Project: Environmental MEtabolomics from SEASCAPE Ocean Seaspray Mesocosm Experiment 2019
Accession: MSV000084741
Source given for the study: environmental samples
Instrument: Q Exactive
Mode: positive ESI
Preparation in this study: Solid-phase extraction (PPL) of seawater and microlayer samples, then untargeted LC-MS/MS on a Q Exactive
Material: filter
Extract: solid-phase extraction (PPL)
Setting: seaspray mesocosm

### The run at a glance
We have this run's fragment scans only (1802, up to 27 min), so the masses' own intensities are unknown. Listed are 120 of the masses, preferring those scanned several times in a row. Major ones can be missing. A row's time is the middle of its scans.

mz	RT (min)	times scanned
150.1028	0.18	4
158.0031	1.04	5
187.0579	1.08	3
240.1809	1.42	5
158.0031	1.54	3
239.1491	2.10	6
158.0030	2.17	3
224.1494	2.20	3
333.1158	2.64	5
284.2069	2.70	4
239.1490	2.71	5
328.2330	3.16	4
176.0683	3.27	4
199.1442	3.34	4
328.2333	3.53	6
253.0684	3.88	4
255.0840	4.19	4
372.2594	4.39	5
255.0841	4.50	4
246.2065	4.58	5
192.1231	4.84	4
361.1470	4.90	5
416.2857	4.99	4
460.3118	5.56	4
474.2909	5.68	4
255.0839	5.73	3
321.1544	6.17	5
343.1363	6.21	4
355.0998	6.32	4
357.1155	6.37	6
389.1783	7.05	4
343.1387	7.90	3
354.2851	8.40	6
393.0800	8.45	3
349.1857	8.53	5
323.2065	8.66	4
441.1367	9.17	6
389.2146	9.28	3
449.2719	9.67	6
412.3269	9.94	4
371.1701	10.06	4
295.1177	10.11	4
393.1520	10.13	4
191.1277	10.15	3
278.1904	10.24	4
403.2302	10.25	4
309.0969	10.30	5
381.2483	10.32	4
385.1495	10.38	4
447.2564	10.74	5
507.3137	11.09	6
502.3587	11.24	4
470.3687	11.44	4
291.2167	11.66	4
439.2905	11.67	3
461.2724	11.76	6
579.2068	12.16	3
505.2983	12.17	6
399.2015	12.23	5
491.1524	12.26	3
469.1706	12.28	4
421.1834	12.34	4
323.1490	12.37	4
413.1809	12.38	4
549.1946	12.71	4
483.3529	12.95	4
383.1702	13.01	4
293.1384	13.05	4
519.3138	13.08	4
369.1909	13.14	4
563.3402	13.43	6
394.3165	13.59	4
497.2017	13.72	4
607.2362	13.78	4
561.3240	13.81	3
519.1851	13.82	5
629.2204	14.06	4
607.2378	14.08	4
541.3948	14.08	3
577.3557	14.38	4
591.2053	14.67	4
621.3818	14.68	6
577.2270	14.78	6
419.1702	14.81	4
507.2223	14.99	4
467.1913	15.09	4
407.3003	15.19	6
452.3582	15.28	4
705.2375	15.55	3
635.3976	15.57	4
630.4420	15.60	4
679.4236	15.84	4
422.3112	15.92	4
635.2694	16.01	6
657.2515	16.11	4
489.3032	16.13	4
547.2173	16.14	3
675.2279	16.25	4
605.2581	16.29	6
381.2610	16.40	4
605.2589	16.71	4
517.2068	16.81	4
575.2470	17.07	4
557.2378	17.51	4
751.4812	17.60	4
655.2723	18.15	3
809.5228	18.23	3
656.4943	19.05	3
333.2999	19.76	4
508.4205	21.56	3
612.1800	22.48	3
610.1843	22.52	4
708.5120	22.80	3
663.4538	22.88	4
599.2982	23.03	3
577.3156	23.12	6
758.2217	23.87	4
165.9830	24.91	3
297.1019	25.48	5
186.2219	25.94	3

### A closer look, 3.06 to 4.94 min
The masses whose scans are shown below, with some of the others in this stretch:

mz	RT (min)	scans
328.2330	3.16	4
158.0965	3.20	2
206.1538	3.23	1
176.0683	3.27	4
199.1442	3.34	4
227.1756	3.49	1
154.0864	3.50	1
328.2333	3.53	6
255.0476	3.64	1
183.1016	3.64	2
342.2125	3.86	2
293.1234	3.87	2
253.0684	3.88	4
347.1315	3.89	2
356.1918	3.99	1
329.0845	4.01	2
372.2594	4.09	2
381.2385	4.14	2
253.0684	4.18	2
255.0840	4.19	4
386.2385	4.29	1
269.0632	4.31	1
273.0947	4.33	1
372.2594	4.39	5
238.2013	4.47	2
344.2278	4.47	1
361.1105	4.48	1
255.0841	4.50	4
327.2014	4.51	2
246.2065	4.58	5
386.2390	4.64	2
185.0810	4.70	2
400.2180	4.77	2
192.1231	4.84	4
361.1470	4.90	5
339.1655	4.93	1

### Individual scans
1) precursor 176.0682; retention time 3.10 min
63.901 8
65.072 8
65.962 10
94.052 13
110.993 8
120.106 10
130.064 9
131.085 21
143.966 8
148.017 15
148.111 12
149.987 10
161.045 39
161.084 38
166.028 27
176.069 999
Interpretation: Ion formula C8H11NNaO2+; adduct and structure open. This ion alone may not settle the call.

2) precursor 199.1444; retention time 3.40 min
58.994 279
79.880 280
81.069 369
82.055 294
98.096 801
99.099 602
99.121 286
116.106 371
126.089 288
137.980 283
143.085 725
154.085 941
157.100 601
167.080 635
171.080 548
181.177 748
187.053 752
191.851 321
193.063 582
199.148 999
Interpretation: Best ion formula, uncertain: C10H19N2O2+. A better scan would help confirm this.

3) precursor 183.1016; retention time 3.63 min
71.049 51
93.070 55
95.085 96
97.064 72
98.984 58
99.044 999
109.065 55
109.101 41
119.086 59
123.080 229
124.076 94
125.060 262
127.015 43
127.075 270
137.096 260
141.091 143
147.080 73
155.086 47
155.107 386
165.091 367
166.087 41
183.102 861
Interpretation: Ion formula C10H15O3+; adduct and structure open.
Assigned peaks: 183.102 = precursor | 165.091 = C10H13O2+ loss of H2O | 155.107 = C9H15O2+ loss of CO | 147.080 = C10H11O+ loss of 2 H2O | 141.091 = C8H13O2+ loss of C2H2O | 137.096 = C9H13O+ loss of CH2O2 | 127.075 = C7H11O2+ loss of C3H4O | 125.060 = C7H9O2+ loss of C3H6O | 123.080 = C8H11O+ loss of C2H4O2 | 119.086 = C9H11+ loss of CH2O2 + H2O | 109.101 = C8H13+ loss of C2H2O3 | 109.065 = C7H9O+ loss of C3H6O2 | 99.044 = C5H7O2+ loss of C5H8O | 97.064 = C6H9O+ loss of C4H6O2 | 95.085 = C7H11+ loss of C3H4O3 | 93.070 = C7H9+ loss of C3H6O3 | 71.049 = C4H7O+

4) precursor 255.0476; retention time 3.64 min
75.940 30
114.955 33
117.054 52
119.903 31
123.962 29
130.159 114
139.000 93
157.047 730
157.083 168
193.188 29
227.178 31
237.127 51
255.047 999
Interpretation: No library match. No confident formula. Fragments with one fitting formula: 117.054 C5H9O3+.

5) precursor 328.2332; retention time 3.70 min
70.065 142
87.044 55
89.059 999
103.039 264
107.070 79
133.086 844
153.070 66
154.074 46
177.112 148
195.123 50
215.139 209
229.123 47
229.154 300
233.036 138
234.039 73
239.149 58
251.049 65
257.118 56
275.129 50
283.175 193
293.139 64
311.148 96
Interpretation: Ion C14H34NO7+, likely [M+NH4]+ of C14H30O7; structure open. Likely class: Organooxygen compounds.
Assigned peaks: 283.175 = C12H27O7+ loss of C2H7N | 239.149 = C10H23O6+ loss of C4H11NO | 195.123 = C8H19O5+ | 177.112 = C8H17O4+ | 133.086 = C6H13O3+ | 107.070 = C4H11O3+ | 103.039 = C4H7O3+ | 89.059 = C4H9O2+ | 87.044 = C4H7O2+
Chance of each structure for C14H30O7 [M+NH4]+: CCOCCOCCOCCOCCOCCOCCO, p=48% | CCC(O)COCCOCCOCCOCCOCCO, p=3% | other, p=49%

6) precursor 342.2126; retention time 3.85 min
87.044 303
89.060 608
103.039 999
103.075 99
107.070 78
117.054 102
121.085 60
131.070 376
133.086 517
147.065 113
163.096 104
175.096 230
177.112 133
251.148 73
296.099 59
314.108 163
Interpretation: Ion C14H32NO8+, likely [M+NH4]+ of C14H28O8; structure open.
Assigned peaks: 251.148 = C11H23O6+ loss of C3H9NO2 | 177.112 = C8H17O4+ | 175.096 = C8H15O4+ | 163.096 = C7H15O4+ | 147.065 = C6H11O4+ | 133.086 = C6H13O3+ | 131.070 = C6H11O3+ | 121.085 = C5H13O3+ | 117.054 = C5H9O3+ | 107.070 = C4H11O3+ | 103.075 = C5H11O2+ | 103.039 = C4H7O3+ | 89.060 = C4H9O2+ | 87.044 = C4H7O2+
Chance of each structure for C14H28O8 [M+NH4]+: CCOC(=O)COCCOCCOCCOCCOCCO, p=50% | other, p=50%

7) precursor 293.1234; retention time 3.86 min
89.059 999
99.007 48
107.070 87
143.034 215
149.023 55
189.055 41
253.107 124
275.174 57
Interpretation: Ion C12H21O8+, likely [M+H]+ of C12H20O8; structure open.
Assigned peaks: 189.055 = C11H9O3+ | 149.023 = C8H5O3+ | 143.034 = C6H7O4+ | 107.070 = C4H11O3+ | 99.007 = C4H3O3+ | 89.059 = C4H9O2+
Chance of each structure for C12H20O8 [M+H]+: bis[2-(2-hydroxyethoxy)ethyl] (Z)-but-2-enedioate, O=C(C=CC(=O)OCCOCCO)OCCOCCO, p=22% | other, p=78%

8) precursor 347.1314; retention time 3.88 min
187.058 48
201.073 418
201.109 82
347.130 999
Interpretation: Ion C13H24NaO9+, likely [M+Na]+ of C13H24O9; structure open.
Assigned peaks: 347.130 = precursor | 201.109 = C8H18NaO4+ | 201.073 = C7H14NaO5+ | 187.058 = C6H12NaO5+

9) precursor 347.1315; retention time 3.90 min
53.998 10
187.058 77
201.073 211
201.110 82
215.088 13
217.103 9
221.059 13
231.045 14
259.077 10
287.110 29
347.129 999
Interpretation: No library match. No confident formula. Precursor loses C2H4O2 to 287.110, C6H10O4 to 201.073.

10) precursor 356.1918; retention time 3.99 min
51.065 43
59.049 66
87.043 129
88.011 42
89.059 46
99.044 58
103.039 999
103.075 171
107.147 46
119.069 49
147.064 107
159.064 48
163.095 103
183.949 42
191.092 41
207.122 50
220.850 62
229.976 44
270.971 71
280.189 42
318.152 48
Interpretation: Ion C14H30NO9+, likely [M+NH4]+ of C14H26O9; structure open. A better scan would help confirm this.
Assigned peaks: 191.092 = C8H15O5+ | 159.064 = C7H11O4+ | 119.069 = C5H11O3+ | 103.075 = C5H11O2+ | 103.039 = C4H7O3+ | 99.044 = C5H7O2+ | 89.059 = C4H9O2+ | 87.043 = C4H7O2+ | 59.049 = C3H7O+

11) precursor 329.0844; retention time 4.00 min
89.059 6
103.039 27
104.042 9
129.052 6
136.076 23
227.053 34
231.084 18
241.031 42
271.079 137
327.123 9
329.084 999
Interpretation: Ion C12H18NaO9+, likely [M+Na]+ of C12H18O9; structure open.
Assigned peaks: 329.084 = precursor | 271.079 = C10H16NaO7+ loss of C2H2O2 | 241.031 = C8H10NaO7+ loss of C4H8O2 | 231.084 = C8H16NaO6+ loss of C4H2O3 | 227.053 = C8H12NaO6+ | 129.052 = C4H10NaO3+ | 103.039 = C4H7O3+ | 89.059 = C4H9O2+

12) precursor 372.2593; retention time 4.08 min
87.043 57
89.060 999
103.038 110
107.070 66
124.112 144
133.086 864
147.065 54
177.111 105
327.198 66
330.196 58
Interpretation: Ion C16H38NO8+, likely [M+NH4]+ of C16H34O8; structure open.
Assigned peaks: 177.111 = C8H17O4+ | 147.065 = C6H11O4+ | 133.086 = C6H13O3+ | 107.070 = C4H11O3+ | 103.038 = C4H7O3+ | 89.060 = C4H9O2+ | 87.043 = C4H7O2+
Chance of each structure for C16H34O8 [M+NH4]+: CCOCCOCCOCCOCCOCCOCCOCCO, p=12% | other, p=88%

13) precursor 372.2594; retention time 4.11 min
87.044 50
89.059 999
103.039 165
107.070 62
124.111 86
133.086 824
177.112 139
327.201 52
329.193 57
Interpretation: Ion C16H38NO8+, likely [M+NH4]+ of C16H34O8; structure open.
Assigned peaks: 327.201 = C14H31O8+ loss of C2H7N | 177.112 = C8H17O4+ | 133.086 = C6H13O3+ | 107.070 = C4H11O3+ | 103.039 = C4H7O3+ | 89.059 = C4H9O2+ | 87.044 = C4H7O2+
Chance of each structure for C16H34O8 [M+NH4]+: CCOCCOCCOCCOCCOCCOCCOCCO, p=12% | other, p=88%

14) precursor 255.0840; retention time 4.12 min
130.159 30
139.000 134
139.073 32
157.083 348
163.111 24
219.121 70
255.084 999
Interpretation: Ion C10H16NaO6+, likely [M+Na]+ of C10H16O6; structure open.
Assigned peaks: 255.084 = precursor | 157.083 = C6H14NaO3+ loss of C4H2O3 | 139.073 = C6H12NaO2+ | 139.000 = C4H4NaO4+
Chance of each structure for C10H16O6 [M+Na]+: 4-[2,2-bis(hydroxymethyl)butoxy]-4-oxobut-2-enoic acid, CCC(CO)(CO)COC(=O)C=CC(=O)O, p=14% | 4-[2-(2-hydroxypropoxy)propoxy]-4-oxobut-2-enoic acid, CC(O)COC(C)COC(=O)C=CC(=O)O, p=7% | COCC(C)(COC)OC(=O)C=CC(=O)O, p=4% | other, p=75%

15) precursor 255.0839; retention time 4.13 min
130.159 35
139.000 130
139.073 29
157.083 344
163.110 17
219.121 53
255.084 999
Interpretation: Ion C10H16NaO6+, likely [M+Na]+ of C10H16O6; structure open.
Assigned peaks: 255.084 = precursor | 157.083 = C6H14NaO3+ loss of C4H2O3 | 139.073 = C6H12NaO2+ | 139.000 = C4H4NaO4+
Chance of each structure for C10H16O6 [M+Na]+: 4-[2,2-bis(hydroxymethyl)butoxy]-4-oxobut-2-enoic acid, CCC(CO)(CO)COC(=O)C=CC(=O)O, p=14% | 4-[2-(2-hydroxypropoxy)propoxy]-4-oxobut-2-enoic acid, CC(O)COC(C)COC(=O)C=CC(=O)O, p=7% | COCC(C)(COC)OC(=O)C=CC(=O)O, p=4% | other, p=75%

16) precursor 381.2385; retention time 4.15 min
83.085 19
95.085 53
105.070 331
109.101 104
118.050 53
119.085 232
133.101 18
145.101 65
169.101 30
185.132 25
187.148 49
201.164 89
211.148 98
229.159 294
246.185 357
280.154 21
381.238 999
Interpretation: Formula only (level 4): C20H32N2O5, [M+H]+.
Assigned peaks: 381.238 = precursor | 280.154 = C15H22NO4+ | 246.185 = C16H24NO+ | 229.159 = C16H21O+ | 201.164 = C15H21+ | 187.148 = C14H19+ | 185.132 = C14H17+ | 169.101 = C13H13+ | 145.101 = C11H13+ | 133.101 = C10H13+ | 119.085 = C9H11+ | 118.050 = C4H8NO3+ | 109.101 = C8H13+ | 105.070 = C8H9+ | 95.085 = C7H11+ | 83.085 = C6H11+

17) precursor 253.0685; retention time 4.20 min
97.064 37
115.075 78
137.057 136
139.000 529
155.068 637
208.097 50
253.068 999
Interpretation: Ion C10H14NaO6+, likely [M+Na]+ of C10H14O6; structure open.
Assigned peaks: 253.068 = precursor | 155.068 = C6H12NaO3+ loss of C4H2O3 | 139.000 = C4H4NaO4+ | 137.057 = C6H10NaO2+ | 115.075 = C6H11O2+ | 97.064 = C6H9O+

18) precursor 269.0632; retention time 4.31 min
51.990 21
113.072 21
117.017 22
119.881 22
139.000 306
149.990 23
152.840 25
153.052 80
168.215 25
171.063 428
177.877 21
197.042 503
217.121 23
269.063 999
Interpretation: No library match. Ranked ion formulas (unconfirmed): C10H14NaO7+ 0.60. Top candidate: [M+Na]+ of C10H14O7. If C10H14NaO7+: assigned product ions: 197.042 C7H10NaO5+, 171.063 C6H12NaO4+, 153.052 C6H10NaO3+, 139.000 C4H4NaO4+, 117.017 C2H6NaO4+.

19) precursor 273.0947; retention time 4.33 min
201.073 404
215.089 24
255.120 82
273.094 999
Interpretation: Best ion formula, uncertain: C10H18NaO7+.
Assigned peaks: 273.094 = precursor | 215.089 = C8H16NaO5+ loss of C2H2O2 | 201.073 = C7H14NaO5+ loss of C3H4O2

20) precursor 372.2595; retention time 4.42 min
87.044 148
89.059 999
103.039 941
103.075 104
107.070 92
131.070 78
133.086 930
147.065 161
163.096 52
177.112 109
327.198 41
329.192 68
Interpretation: Ion C16H38NO8+, likely [M+NH4]+ of C16H34O8; structure open.
Assigned peaks: 177.112 = C8H17O4+ | 163.096 = C7H15O4+ | 147.065 = C6H11O4+ | 133.086 = C6H13O3+ | 131.070 = C6H11O3+ | 107.070 = C4H11O3+ | 103.075 = C5H11O2+ | 103.039 = C4H7O3+ | 89.059 = C4H9O2+ | 87.044 = C4H7O2+
Chance of each structure for C16H34O8 [M+NH4]+: CCOCCOCCOCCOCCOCCOCCOCCO, p=13% | other, p=87%

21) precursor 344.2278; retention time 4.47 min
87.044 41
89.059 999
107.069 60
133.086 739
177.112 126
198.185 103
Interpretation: Best structure, with high confidence: heptaethylene glycol, OCCOCCOCCOCCOCCOCCOCCO (C14H30O8, [M+NH4]+). Likely class: Organooxygen compounds.
Assigned peaks: 198.185 = C12H24NO+ | 177.112 = C8H17O4+ from *CCOCCOCCOCCO | 133.086 = C6H13O3+ from *CCOCCOCCO | 107.069 = C4H11O3+ from *OCCOCCO | 89.059 = C4H9O2+ from *CCOCCO | 87.044 = C4H7O2+
Chance of each structure for C14H30O8 [M+NH4]+: heptaethylene glycol, OCCOCCOCCOCCOCCOCCOCCO, p=94% | other, p=6%

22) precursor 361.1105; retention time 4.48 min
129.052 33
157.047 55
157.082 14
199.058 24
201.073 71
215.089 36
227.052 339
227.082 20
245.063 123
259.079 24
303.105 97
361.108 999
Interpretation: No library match. Ranked ion formulas (unconfirmed): C13H22NaO10+ 0.81. Top candidate: [M+Na]+ of C13H22O10. If C13H22NaO10+: assigned ions: 303.105 C11H20NaO8+, 259.079 C9H16NaO7+, 245.063 C8H14NaO7+, 227.052 C8H12NaO6+, 215.089 C8H16NaO5+, 201.073 C7H14NaO5+, 199.058 C7H12NaO5+, 157.047 C5H10NaO4+, 129.052 C4H10NaO3+.

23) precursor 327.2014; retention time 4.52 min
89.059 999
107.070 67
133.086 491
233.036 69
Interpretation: Elutes with scan 21, and together they fit one molecule, C14H30O8, as [M+NH4]+ there and [M+H]+ here. Tentatively heptaethylene glycol, OCCOCCOCCOCCOCCOCCOCCO (C14H30O8, [M+H]+). Likely class: Organooxygen compounds.
Assigned peaks: 133.086 = C6H13O3+ | 107.070 = C4H11O3+ | 89.059 = C4H9O2+
Chance of each structure for C14H30O8 [M+H]+: heptaethylene glycol, OCCOCCOCCOCCOCCOCCOCCO, p=57% | other, p=43%

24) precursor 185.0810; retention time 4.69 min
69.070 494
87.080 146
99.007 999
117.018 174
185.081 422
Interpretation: Ion formula C9H13O4+; adduct and structure open.
Assigned peaks: 185.081 = precursor | 117.018 = C4H5O4+ loss of C5H8 | 99.007 = C4H3O3+ loss of C5H10O | 87.080 = C5H11O+ loss of C4H2O3 | 69.070 = C5H9+

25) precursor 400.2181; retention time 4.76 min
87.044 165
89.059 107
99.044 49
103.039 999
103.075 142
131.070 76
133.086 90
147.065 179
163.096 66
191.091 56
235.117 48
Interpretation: Best ion formula, uncertain: C16H34NO10+.
Assigned peaks: 191.091 = C8H15O5+ | 163.096 = C7H15O4+ | 147.065 = C6H11O4+ | 133.086 = C6H13O3+ | 131.070 = C6H11O3+ | 103.075 = C5H11O2+ | 103.039 = C4H7O3+ | 99.044 = C5H7O2+ | 89.059 = C4H9O2+ | 87.044 = C4H7O2+

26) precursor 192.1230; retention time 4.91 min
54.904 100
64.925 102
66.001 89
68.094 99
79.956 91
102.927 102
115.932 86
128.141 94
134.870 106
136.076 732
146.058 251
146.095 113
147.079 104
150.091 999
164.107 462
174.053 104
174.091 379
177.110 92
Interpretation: Best ion formula, uncertain: C8H18NO4+. A better scan would help confirm this.

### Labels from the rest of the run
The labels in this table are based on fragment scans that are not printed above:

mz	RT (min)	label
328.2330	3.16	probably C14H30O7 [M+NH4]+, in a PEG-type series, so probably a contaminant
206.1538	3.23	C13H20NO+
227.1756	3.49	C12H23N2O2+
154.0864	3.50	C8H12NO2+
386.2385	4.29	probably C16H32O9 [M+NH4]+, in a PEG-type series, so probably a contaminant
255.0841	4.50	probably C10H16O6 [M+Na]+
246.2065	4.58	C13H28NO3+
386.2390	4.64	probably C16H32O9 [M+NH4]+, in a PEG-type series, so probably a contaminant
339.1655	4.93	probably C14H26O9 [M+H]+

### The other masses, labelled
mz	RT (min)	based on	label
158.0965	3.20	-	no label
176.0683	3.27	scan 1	probably C8H11NNaO2+
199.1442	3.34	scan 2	tentatively C10H19N2O2+
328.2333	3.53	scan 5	probably C14H30O7 [M+NH4]+, in a PEG-type series, so probably a contaminant
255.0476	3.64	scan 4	no label
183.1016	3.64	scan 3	C10H15O3+
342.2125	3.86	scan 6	probably C14H28O8 [M+NH4]+, in a PEG-type series, so probably a contaminant
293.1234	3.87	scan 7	probably C12H20O8 [M+H]+
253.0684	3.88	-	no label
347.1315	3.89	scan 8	probably C13H24O9 [M+Na]+
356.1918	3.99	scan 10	probably C14H26O9 [M+NH4]+
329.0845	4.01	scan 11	probably C12H18O9 [M+Na]+
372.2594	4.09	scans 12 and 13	probably C16H34O8 [M+NH4]+, in a PEG-type series, so probably a contaminant
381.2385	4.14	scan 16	probably C20H32N2O5 [M+H]+
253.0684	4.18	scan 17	probably C10H14O6 [M+Na]+
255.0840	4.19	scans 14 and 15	probably C10H16O6 [M+Na]+
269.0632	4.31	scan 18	no label
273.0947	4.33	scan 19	tentatively C10H18NaO7+
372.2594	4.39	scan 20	probably C16H34O8 [M+NH4]+, in a PEG-type series, so probably a contaminant
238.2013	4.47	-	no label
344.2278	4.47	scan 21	heptaethylene glycol, C14H30O8 [M+NH4]+, usually a lab contaminant
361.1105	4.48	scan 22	no label
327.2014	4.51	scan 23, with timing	probably [M+H]+ of the molecule that gives 344.2278 (heptaethylene glycol), usually a lab contaminant
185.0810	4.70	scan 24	C9H13O4+
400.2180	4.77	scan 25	tentatively C16H34NO10+
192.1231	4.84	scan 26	tentatively C8H18NO4+
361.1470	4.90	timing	probably [M+Na]+ of the molecule that gives 339.1655 (C14H26O9)

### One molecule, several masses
- At 4.47 min, 2 masses probably come from one molecule, heptaethylene glycol (C14H30O8), usually a lab contaminant: 344.2278 [M+NH4]+ and 327.2014 [M+H]+.
- At 4.93 min, 2 masses probably come from one molecule, C14H26O9: 339.1655 [M+H]+ and 361.1470 [M+Na]+.